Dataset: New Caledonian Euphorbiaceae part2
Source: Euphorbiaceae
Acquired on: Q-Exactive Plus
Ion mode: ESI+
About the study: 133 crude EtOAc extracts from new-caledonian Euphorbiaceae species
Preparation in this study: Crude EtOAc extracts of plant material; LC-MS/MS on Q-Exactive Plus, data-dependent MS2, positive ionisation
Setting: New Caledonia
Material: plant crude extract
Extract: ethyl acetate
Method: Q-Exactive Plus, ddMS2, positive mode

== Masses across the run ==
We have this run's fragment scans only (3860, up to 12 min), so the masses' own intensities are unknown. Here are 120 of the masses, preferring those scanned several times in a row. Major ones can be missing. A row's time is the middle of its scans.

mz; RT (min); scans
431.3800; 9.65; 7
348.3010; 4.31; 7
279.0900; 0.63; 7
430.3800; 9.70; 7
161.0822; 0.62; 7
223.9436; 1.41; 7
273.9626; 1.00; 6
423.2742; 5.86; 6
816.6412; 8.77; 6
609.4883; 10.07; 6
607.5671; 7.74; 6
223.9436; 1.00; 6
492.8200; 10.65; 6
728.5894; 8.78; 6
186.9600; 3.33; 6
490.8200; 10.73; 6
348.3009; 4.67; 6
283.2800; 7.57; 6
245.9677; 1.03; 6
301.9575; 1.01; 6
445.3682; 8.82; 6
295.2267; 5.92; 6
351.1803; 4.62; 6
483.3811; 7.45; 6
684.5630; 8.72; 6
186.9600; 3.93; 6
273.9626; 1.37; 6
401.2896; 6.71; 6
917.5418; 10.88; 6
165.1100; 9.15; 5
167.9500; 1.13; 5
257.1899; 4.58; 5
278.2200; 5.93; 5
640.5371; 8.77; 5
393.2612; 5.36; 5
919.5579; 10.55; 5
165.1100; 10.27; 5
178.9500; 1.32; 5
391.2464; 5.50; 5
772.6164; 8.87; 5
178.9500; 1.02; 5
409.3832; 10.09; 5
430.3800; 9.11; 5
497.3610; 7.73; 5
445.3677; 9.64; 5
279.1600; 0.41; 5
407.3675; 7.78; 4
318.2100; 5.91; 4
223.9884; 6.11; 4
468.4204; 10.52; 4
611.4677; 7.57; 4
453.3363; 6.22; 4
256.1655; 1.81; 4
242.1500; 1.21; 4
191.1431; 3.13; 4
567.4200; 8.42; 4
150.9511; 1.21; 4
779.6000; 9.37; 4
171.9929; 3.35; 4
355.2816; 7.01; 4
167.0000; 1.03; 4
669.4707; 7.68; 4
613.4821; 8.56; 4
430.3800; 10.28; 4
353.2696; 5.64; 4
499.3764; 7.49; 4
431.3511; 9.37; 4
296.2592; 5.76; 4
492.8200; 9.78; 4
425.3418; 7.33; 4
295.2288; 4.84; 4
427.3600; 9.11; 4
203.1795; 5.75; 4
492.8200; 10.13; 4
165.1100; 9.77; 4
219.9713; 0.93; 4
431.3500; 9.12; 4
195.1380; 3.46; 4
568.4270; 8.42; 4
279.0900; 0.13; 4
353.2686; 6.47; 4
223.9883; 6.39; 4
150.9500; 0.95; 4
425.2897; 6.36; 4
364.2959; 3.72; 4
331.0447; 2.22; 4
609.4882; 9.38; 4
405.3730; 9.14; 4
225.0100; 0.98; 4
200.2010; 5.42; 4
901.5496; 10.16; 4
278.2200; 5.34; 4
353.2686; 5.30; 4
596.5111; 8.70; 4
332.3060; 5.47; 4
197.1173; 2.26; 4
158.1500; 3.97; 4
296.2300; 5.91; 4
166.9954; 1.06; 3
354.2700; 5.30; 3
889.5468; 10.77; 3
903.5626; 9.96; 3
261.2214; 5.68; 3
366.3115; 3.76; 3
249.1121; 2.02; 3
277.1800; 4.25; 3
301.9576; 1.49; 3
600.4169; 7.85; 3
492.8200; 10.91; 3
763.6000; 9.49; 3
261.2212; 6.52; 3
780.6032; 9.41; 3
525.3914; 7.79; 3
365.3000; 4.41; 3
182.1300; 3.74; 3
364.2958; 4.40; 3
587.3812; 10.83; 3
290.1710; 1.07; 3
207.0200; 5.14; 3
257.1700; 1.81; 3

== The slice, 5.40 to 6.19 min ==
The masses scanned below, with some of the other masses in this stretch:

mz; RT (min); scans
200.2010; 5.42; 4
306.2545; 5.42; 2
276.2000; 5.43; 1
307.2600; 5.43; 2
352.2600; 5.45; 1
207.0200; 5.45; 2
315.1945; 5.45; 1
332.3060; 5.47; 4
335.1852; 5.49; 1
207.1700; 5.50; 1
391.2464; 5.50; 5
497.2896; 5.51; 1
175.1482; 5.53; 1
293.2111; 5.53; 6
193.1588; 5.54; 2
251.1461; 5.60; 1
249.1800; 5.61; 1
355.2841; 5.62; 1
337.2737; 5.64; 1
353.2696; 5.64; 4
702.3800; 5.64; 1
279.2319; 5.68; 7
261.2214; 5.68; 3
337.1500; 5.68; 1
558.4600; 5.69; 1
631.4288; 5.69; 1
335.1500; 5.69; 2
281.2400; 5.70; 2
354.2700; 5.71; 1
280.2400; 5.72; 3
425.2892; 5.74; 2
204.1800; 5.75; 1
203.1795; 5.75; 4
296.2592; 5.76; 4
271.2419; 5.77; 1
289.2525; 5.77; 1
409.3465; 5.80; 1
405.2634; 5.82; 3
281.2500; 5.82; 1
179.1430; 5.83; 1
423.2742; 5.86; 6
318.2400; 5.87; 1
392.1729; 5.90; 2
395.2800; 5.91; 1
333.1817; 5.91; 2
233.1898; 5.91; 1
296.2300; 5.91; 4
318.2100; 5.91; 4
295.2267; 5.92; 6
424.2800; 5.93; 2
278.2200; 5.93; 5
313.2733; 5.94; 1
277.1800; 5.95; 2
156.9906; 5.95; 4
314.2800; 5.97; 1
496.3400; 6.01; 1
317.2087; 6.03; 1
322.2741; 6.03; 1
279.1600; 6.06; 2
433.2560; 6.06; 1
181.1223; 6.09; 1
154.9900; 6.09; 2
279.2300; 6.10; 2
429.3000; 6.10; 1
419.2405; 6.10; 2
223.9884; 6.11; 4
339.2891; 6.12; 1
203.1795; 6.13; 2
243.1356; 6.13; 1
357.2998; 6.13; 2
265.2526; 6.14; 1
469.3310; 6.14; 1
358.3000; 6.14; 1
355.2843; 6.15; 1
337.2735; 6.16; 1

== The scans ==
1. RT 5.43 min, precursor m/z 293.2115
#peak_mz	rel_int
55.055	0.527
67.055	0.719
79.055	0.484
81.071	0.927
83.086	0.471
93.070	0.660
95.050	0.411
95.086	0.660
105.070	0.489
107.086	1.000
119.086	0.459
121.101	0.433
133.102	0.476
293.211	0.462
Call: Lipid FA 18:3;O2 (C18H30O4, [M+H-H2O]+), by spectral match.
Peak assignments: 55.055 C4H7+; 67.055 C5H7+; 79.055 C6H7+; 81.071 C6H9+; 83.086 C6H11+; 93.070 C7H9+; 95.050 C6H7O+ (C12H22O2 lost); 95.086 C7H11+ (C11H18O3 lost); 105.070 C8H9+ (C10H20O3 lost); 107.086 C8H11+ (C10H18O3 lost); 119.086 C9H11+ (C9H18O3 lost); 133.102 C10H13+ (C8H16O3 lost); 293.211 precursor

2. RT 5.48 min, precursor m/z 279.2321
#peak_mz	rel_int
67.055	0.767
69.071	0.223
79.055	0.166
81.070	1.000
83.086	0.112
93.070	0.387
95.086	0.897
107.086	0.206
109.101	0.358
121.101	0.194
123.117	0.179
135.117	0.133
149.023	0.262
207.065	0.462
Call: Lipid FA 18:2;O (C18H32O3, [M+H-H2O]+), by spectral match. Belongs to fatty acid.
Peak assignments: 67.055 C5H7+; 69.071 C5H9+; 79.055 C6H7+; 81.070 C6H9+ (C12H22O2 lost); 83.086 C6H11+ (C12H20O2 lost); 93.070 C7H9+ (C11H22O2 lost); 95.086 C7H11+ (C11H20O2 lost); 107.086 C8H11+ (C10H20O2 lost); 109.101 C8H13+ (C10H18O2 lost); 123.117 C9H15+ (C9H16O2 lost)

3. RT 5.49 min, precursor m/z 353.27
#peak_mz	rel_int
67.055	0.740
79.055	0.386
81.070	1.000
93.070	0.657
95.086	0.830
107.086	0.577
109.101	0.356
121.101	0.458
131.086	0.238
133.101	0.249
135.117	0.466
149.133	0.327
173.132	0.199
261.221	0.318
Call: MG 18:3, C21H36O4, [M+H]+ (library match).
Peak assignments: 67.055 C5H7+; 79.055 C6H7+; 81.070 C6H9+; 93.070 C7H9+; 95.086 C7H11+; 107.086 C8H11+; 109.101 C8H13+; 131.086 C10H11+; 133.101 C10H13+; 149.133 C11H17+; 173.132 C13H17+; 261.221 C18H29O+ (C3H8O3 lost)

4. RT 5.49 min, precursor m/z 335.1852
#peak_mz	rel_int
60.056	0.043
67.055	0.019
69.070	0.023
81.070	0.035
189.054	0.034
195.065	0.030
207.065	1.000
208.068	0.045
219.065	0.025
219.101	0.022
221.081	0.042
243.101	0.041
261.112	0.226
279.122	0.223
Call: No confident formula. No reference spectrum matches.

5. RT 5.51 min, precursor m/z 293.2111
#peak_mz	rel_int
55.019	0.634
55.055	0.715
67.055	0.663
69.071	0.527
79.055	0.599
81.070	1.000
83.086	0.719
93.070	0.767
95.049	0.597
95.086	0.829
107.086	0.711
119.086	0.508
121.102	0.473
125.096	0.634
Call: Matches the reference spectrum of FA 18:3;O2: C18H30O4, ion [M+H-H2O]+. The places of the oxygens and of any double bond are not determined.
Peak assignments: 55.019 C3H3O+; 55.055 C4H7+; 67.055 C5H7+; 69.071 C5H9+; 79.055 C6H7+; 81.070 C6H9+; 83.086 C6H11+; 93.070 C7H9+; 95.049 C6H7O+ (C12H22O2 lost); 95.086 C7H11+ (C11H18O3 lost); 107.086 C8H11+ (C10H18O3 lost); 119.086 C9H11+ (C9H18O3 lost); 125.096 C8H13O+ (C10H16O2 lost)

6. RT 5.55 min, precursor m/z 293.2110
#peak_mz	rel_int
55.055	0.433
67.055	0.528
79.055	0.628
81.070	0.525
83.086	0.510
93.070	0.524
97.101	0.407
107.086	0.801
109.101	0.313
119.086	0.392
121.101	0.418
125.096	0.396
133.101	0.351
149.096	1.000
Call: Lipid FA 18:3;O2 (C18H30O4, [M+H-H2O]+), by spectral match. The places of the oxygens and of any double bond are not determined. Compound class: fatty acid.
Peak assignments: 55.055 C4H7+; 67.055 C5H7+; 79.055 C6H7+; 81.070 C6H9+; 83.086 C6H11+; 93.070 C7H9+; 97.101 C7H13+ (C11H16O3 lost); 107.086 C8H11+ (C10H18O3 lost); 109.101 C8H13+ (C10H16O3 lost); 119.086 C9H11+ (C9H18O3 lost); 125.096 C8H13O+ (C10H16O2 lost); 133.101 C10H13+ (C8H16O3 lost); 149.096 C10H13O+ (C8H16O2 lost)

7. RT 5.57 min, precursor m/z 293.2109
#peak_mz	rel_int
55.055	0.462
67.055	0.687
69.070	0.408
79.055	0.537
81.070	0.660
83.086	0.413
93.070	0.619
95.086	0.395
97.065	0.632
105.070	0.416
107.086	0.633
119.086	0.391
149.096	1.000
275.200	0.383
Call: Lipid FA 18:3;O2 (C18H30O4, [M+H-H2O]+), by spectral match.
Peak assignments: 55.055 C4H7+; 67.055 C5H7+; 69.070 C5H9+; 79.055 C6H7+; 81.070 C6H9+; 83.086 C6H11+; 93.070 C7H9+; 95.086 C7H11+ (C11H18O3 lost); 97.065 C6H9O+ (C12H20O2 lost); 105.070 C8H9+ (C10H20O3 lost); 107.086 C8H11+ (C10H18O3 lost); 119.086 C9H11+ (C9H18O3 lost); 149.096 C10H13O+ (C8H16O2 lost); 275.200 C18H27O2+ (H2O lost)

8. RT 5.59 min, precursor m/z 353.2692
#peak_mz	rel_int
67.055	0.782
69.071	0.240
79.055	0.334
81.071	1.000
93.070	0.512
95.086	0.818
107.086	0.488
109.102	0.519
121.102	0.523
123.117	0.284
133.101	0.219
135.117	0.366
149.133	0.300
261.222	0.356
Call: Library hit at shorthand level: MG 18:3 | C21H36O4 | [M+H]+. Belongs to monoacylglycerol.
Peak assignments: 67.055 C5H7+; 69.071 C5H9+; 79.055 C6H7+; 81.071 C6H9+; 93.070 C7H9+; 95.086 C7H11+; 107.086 C8H11+; 109.102 C8H13+; 123.117 C9H15+; 133.101 C10H13+; 149.133 C11H17+; 261.222 C18H29O+ (C3H8O3 lost)

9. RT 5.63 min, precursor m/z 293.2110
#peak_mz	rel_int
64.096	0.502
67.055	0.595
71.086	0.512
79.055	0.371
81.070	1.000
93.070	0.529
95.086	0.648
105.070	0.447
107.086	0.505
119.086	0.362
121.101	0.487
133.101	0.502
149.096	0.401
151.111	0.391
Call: FA 18:3;O2, C18H30O4, [M+H-H2O]+ (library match). The places of the oxygens and of any double bond are not determined.
Peak assignments: 67.055 C5H7+; 71.086 C5H11+; 79.055 C6H7+; 81.070 C6H9+; 93.070 C7H9+; 95.086 C7H11+ (C11H18O3 lost); 105.070 C8H9+ (C10H20O3 lost); 107.086 C8H11+ (C10H18O3 lost); 119.086 C9H11+ (C9H18O3 lost); 133.101 C10H13+ (C8H16O3 lost); 149.096 C10H13O+ (C8H16O2 lost); 151.111 C10H15O+ (C8H14O2 lost)

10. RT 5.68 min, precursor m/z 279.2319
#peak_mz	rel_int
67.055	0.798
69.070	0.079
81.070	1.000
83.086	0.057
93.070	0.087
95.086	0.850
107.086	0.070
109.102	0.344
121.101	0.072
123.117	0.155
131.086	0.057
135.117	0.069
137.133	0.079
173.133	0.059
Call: C18H30O2, seen as [M+H]+: FA 18:3.
Peak assignments: 67.055 C5H7+; 69.070 C5H9+; 81.070 C6H9+ (C12H22O2 lost); 83.086 C6H11+ (C12H20O2 lost); 93.070 C7H9+ (C11H22O2 lost); 95.086 C7H11+ (C11H20O2 lost); 107.086 C8H11+ (C10H20O2 lost); 109.102 C8H13+ (C10H18O2 lost); 123.117 C9H15+ (C9H16O2 lost); 131.086 C10H11+; 137.133 C10H17+ (C8H14O2 lost)

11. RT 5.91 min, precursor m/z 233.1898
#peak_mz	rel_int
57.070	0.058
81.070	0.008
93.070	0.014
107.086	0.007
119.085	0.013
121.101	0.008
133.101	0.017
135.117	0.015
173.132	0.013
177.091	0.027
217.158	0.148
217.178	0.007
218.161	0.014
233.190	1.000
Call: Low-mass fragments fit 133.101 C10H13+, 119.085 C9H11+, 93.070 C7H9+, 81.070 C6H9+, 57.070 C4H9+. No confident formula. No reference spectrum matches.

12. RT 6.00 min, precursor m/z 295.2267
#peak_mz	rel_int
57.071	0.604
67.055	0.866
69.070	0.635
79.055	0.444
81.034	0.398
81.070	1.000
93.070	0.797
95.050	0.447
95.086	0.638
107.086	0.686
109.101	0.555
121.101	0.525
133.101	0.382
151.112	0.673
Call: FA 18:3;O, C18H30O3, [M+H]+ (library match).
Peak assignments: 57.071 C4H9+; 67.055 C5H7+; 69.070 C5H9+; 79.055 C6H7+; 81.034 C5H5O+; 81.070 C6H9+; 93.070 C7H9+; 95.050 C6H7O+; 95.086 C7H11+; 107.086 C8H11+ (C10H20O3 lost); 109.101 C8H13+ (C10H18O3 lost); 133.101 C10H13+ (C8H18O3 lost); 151.112 C10H15O+ (C8H16O2 lost)

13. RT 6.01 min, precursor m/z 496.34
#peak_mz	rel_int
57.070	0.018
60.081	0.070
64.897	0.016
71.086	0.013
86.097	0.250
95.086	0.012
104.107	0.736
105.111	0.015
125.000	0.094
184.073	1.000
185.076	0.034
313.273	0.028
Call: Lipid: LPC 16:0 (C24H50NO7P, [M+H]+).
Peak assignments: 60.081 C3H10N+; 86.097 C5H12N+; 104.107 C5H14NO+; 125.000 C2H6O4P+; 184.073 C5H15NO4P+

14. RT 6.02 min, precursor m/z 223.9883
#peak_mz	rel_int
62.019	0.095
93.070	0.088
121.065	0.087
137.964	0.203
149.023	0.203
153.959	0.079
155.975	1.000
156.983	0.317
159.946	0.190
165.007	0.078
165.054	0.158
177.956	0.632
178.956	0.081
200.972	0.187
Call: Reads as inorganic or metal-containing ion.

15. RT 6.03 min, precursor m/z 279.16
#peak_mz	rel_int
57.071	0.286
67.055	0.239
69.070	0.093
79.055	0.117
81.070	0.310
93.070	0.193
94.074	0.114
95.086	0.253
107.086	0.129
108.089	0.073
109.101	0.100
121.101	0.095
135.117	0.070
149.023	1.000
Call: Low-mass fragments fit 109.101 C8H13+, 107.086 C8H11+, 95.086 C7H11+, 93.070 C7H9+, 81.070 C6H9+, 79.055 C6H7+, 69.070 C5H9+, 67.055 C5H7+. No confident formula. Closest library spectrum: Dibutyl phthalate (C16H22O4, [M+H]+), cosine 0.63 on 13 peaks; too weak to name it.

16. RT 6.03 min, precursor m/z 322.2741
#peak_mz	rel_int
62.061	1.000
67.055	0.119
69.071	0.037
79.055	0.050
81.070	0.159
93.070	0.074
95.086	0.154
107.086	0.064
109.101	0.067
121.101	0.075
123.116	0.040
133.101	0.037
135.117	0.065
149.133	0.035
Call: NAE 18:3, C20H35NO2, [M+H]+ (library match). Compound class: N-acylethanolamine.
Peak assignments: 62.061 C2H8NO+; 67.055 C5H7+; 69.071 C5H9+; 79.055 C6H7+; 81.070 C6H9+; 93.070 C7H9+; 95.086 C7H11+; 107.086 C8H11+; 109.101 C8H13+; 123.116 C9H15+ (C11H21NO2 lost); 133.101 C10H13+ (C10H23NO2 lost); 149.133 C11H17+ (C9H19NO2 lost)

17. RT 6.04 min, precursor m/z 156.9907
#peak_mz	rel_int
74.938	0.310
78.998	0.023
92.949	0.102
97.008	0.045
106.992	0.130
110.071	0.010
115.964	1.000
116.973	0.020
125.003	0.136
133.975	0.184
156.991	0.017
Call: Reads as inorganic or metal-containing ion. A better scan would help confirm this.

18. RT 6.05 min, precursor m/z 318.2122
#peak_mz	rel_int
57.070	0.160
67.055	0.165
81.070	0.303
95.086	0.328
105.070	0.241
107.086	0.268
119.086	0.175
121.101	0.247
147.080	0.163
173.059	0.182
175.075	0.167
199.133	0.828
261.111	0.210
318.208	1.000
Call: Best ion formula, uncertain: C18H30NaO3+. The selected precursor is its M+1 isotope peak.

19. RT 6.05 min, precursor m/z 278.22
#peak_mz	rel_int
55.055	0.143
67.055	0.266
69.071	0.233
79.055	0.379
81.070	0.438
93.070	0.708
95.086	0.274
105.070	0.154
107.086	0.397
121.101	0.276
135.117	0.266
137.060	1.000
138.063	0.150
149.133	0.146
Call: Best ion formula, uncertain: C18H29O2+. The selected precursor is its M+1 isotope peak.

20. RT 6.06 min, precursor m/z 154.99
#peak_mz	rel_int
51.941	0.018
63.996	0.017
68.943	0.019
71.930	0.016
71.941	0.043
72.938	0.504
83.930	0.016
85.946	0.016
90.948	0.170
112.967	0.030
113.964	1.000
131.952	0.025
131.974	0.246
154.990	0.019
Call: Reads as inorganic or metal-containing ion.

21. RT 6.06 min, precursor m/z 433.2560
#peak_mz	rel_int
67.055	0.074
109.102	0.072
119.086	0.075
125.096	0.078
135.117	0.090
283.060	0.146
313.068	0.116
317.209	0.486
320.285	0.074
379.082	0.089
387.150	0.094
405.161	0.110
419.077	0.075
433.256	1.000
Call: Low-mass fragments fit 125.096 C8H13O+, 119.086 C9H11+, 109.102 C8H13+, 67.055 C5H7+. No confident formula. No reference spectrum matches.

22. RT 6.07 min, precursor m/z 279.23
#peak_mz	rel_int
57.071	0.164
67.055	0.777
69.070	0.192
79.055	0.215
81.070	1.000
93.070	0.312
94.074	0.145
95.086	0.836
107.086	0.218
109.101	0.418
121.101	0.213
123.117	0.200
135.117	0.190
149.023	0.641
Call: Low-mass fragments fit 123.117 C9H15+, 79.055 C6H7+, 69.070 C5H9+, 67.055 C5H7+. No confident formula. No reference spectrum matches.

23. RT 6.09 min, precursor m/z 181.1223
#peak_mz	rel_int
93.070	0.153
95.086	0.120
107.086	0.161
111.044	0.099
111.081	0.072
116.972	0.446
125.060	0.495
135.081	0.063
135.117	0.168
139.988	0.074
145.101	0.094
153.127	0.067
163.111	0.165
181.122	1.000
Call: Low-mass fragments fit 153.127 C10H17O+, 135.081 C9H11O+, 125.060 C7H9O2+, 111.081 C7H11O+, 111.044 C6H7O2+, 107.086 C8H11+, 95.086 C7H11+, 93.070 C7H9+. No confident formula. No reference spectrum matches.

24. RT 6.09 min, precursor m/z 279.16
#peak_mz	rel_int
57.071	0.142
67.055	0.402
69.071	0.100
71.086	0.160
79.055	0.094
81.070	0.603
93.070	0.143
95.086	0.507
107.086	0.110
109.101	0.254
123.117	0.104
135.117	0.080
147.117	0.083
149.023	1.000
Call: Low-mass fragments fit 147.117 C11H15+, 123.117 C9H15+, 109.101 C8H13+, 107.086 C8H11+, 95.086 C7H11+, 93.070 C7H9+, 81.070 C6H9+, 79.055 C6H7+, 71.086 C5H11+, 69.071 C5H9+, 67.055 C5H7+. No confident formula. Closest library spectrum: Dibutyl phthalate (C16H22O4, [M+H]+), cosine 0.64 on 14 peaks; too weak to name it.

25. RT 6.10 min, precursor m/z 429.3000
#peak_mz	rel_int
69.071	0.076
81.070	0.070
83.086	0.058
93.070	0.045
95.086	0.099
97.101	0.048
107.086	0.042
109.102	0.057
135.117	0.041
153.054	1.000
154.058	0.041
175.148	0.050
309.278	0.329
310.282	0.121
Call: Low-mass fragments fit 109.102 C8H13+, 95.086 C7H11+, 83.086 C6H11+, 81.070 C6H9+. No confident formula. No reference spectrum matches.

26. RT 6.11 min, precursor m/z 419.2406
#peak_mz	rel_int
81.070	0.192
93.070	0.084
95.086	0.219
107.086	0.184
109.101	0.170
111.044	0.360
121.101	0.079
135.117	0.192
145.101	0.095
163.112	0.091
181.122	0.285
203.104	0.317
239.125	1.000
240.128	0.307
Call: Low-mass fragments fit 145.101 C11H13+, 111.044 C6H7O2+, 109.101 C8H13+, 107.086 C8H11+, 95.086 C7H11+, 93.070 C7H9+, 81.070 C6H9+. No confident formula. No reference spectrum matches.

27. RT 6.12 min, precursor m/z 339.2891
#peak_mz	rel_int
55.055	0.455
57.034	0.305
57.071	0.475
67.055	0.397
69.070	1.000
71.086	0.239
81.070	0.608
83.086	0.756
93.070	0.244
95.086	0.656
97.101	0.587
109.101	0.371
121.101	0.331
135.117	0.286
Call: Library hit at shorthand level: MG 18:1 | C21H40O4 | [M+H-H2O]+. Double-bond position and branching are not determined.
Peak assignments: 55.055 C4H7+; 57.034 C3H5O+; 57.071 C4H9+; 67.055 C5H7+; 69.070 C5H9+; 71.086 C5H11+; 81.070 C6H9+; 83.086 C6H11+; 93.070 C7H9+; 95.086 C7H11+; 97.101 C7H13+; 109.101 C8H13+

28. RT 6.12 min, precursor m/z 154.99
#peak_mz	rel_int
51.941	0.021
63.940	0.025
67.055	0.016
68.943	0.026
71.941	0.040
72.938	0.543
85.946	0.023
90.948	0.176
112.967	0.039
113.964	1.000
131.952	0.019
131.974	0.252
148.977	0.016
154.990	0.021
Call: Reads as inorganic or metal-containing ion.

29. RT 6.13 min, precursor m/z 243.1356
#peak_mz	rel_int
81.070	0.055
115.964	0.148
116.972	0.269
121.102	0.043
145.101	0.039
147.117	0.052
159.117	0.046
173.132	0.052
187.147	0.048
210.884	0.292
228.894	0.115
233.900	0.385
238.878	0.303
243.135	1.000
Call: Low-mass fragments fit 173.132 C13H17+, 159.117 C12H15+, 147.117 C11H15+, 145.101 C11H13+, 81.070 C6H9+. No confident formula. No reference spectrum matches.

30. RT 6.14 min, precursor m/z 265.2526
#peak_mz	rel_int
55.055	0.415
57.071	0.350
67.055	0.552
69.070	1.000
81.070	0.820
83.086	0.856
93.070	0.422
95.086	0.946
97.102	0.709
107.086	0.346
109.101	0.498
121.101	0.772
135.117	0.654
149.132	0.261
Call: Lipid FA 18:1 (C18H34O2, [M+H-H2O]+), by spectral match. Compound class: fatty acid.
Peak assignments: 55.055 C4H7+; 57.071 C4H9+; 67.055 C5H7+ (C13H26O lost); 69.070 C5H9+ (C13H24O lost); 81.070 C6H9+ (C12H24O lost); 83.086 C6H11+ (C12H22O lost); 93.070 C7H9+ (C11H24O lost); 95.086 C7H11+ (C11H22O lost); 97.102 C7H13+ (C11H20O lost); 107.086 C8H11+ (C10H22O lost); 109.101 C8H13+ (C10H20O lost); 149.132 C11H17+ (C7H16O lost)

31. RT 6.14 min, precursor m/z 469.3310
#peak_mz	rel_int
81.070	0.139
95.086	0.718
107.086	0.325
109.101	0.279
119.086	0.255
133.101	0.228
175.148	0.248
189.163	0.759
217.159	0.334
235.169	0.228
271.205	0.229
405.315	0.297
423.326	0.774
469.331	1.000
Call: Low-mass fragments fit 133.101 C10H13+, 119.086 C9H11+, 109.101 C8H13+, 107.086 C8H11+, 95.086 C7H11+, 81.070 C6H9+. No confident formula. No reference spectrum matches.

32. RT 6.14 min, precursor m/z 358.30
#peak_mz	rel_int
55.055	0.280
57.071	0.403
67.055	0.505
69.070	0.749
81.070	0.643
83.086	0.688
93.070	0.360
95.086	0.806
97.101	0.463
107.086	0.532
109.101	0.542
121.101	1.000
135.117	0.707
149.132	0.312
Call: Low-mass fragments fit 149.132 C11H17+, 109.101 C8H13+, 107.086 C8H11+, 97.101 C7H13+, 95.086 C7H11+, 93.070 C7H9+, 83.086 C6H11+, 81.070 C6H9+, 69.070 C5H9+, 67.055 C5H7+, 57.071 C4H9+. No confident formula. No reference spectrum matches.

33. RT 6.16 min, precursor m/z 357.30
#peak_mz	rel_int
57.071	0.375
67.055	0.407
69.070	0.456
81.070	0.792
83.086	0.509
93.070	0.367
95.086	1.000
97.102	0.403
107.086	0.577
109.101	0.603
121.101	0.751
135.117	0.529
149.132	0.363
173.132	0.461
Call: Appears at about the same time as scan 27, and together they fit one molecule, C21H40O4, as [M+H-H2O]+ there and [M+H]+ here. C21H40O4, [M+H]+: MG 18:1 or an isomer (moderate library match).
Peak assignments: 57.071 C4H9+; 67.055 C5H7+; 69.070 C5H9+; 81.070 C6H9+; 83.086 C6H11+; 93.070 C7H9+; 95.086 C7H11+; 97.102 C7H13+; 107.086 C8H11+; 109.101 C8H13+; 149.132 C11H17+

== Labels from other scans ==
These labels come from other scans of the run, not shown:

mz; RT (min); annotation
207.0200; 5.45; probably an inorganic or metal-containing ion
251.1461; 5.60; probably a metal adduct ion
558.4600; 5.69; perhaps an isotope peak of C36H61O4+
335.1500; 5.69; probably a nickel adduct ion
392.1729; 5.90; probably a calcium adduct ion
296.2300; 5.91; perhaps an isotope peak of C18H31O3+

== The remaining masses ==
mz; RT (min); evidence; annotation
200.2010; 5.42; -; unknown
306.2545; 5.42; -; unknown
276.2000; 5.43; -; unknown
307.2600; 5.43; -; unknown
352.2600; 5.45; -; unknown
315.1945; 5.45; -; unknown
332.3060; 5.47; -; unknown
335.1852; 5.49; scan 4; unknown
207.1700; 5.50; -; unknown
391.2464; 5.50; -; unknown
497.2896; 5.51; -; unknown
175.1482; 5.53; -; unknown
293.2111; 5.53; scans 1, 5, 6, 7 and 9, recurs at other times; putatively FA 18:3;O2, C18H30O4 [M+H-H2O]+ (perhaps background, or a peak's tail)
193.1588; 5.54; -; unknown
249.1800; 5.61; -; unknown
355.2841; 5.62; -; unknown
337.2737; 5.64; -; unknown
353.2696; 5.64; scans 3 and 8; putatively MG 18:3, C21H36O4 [M+H]+
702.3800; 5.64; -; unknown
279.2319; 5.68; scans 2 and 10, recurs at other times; putatively FA 18:2;O, C18H32O3 [M+H-H2O]+ (perhaps background, or a peak's tail)
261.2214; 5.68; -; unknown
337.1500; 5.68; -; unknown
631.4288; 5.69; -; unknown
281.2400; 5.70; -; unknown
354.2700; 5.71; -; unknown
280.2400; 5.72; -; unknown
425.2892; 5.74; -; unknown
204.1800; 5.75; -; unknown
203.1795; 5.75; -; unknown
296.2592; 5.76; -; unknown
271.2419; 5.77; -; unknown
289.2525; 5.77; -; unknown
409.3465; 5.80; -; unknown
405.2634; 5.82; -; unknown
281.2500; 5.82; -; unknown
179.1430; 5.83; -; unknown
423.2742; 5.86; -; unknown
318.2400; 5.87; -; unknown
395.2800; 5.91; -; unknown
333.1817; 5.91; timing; probably [M+K]+ of the molecule that gives 295.2267 (putatively FA 18:3;O)
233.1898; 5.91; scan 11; unknown
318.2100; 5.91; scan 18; perhaps an isotope peak of C18H30NaO3+
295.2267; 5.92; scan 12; putatively FA 18:3;O, C18H30O3 [M+H]+
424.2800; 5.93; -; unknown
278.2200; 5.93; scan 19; perhaps an isotope peak of C18H29O2+
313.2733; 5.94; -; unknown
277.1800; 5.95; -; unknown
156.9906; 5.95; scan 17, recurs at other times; probably an inorganic or metal-containing ion (perhaps background, or a peak's tail)
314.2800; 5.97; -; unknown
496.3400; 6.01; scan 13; LPC 16:0, C24H50NO7P [M+H]+
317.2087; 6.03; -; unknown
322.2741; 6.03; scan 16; putatively NAE 18:3, C20H35NO2 [M+H]+
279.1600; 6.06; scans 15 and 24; unknown
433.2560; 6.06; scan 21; unknown
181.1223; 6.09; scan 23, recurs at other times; unknown (perhaps background, or a peak's tail)
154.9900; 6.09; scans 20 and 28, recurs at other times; probably an inorganic or metal-containing ion (perhaps background, or a peak's tail)
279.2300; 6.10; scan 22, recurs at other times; unknown (perhaps background, or a peak's tail)
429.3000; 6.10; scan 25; unknown
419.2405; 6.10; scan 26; unknown
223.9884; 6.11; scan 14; probably an inorganic or metal-containing ion
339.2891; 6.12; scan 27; putatively MG 18:1, C21H40O4 [M+H-H2O]+
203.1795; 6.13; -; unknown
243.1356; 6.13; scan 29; unknown
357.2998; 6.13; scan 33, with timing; probably [M+H]+ of the molecule that gives 339.2891 (putatively MG 18:1)
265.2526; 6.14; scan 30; putatively FA 18:1, C18H34O2 [M+H-H2O]+
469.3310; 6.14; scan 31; unknown
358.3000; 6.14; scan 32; unknown
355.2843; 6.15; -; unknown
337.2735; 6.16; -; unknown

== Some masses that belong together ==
- At 5.92 min, 2 masses probably come from one molecule, putatively FA 18:3;O (C18H30O3): 295.2267 [M+H]+ and 333.1817 [M+K]+.
- At 6.12 min, 2 masses probably come from one molecule, putatively MG 18:1 (C21H40O4): 339.2891 [M+H-H2O]+ and 357.2998 [M+H]+.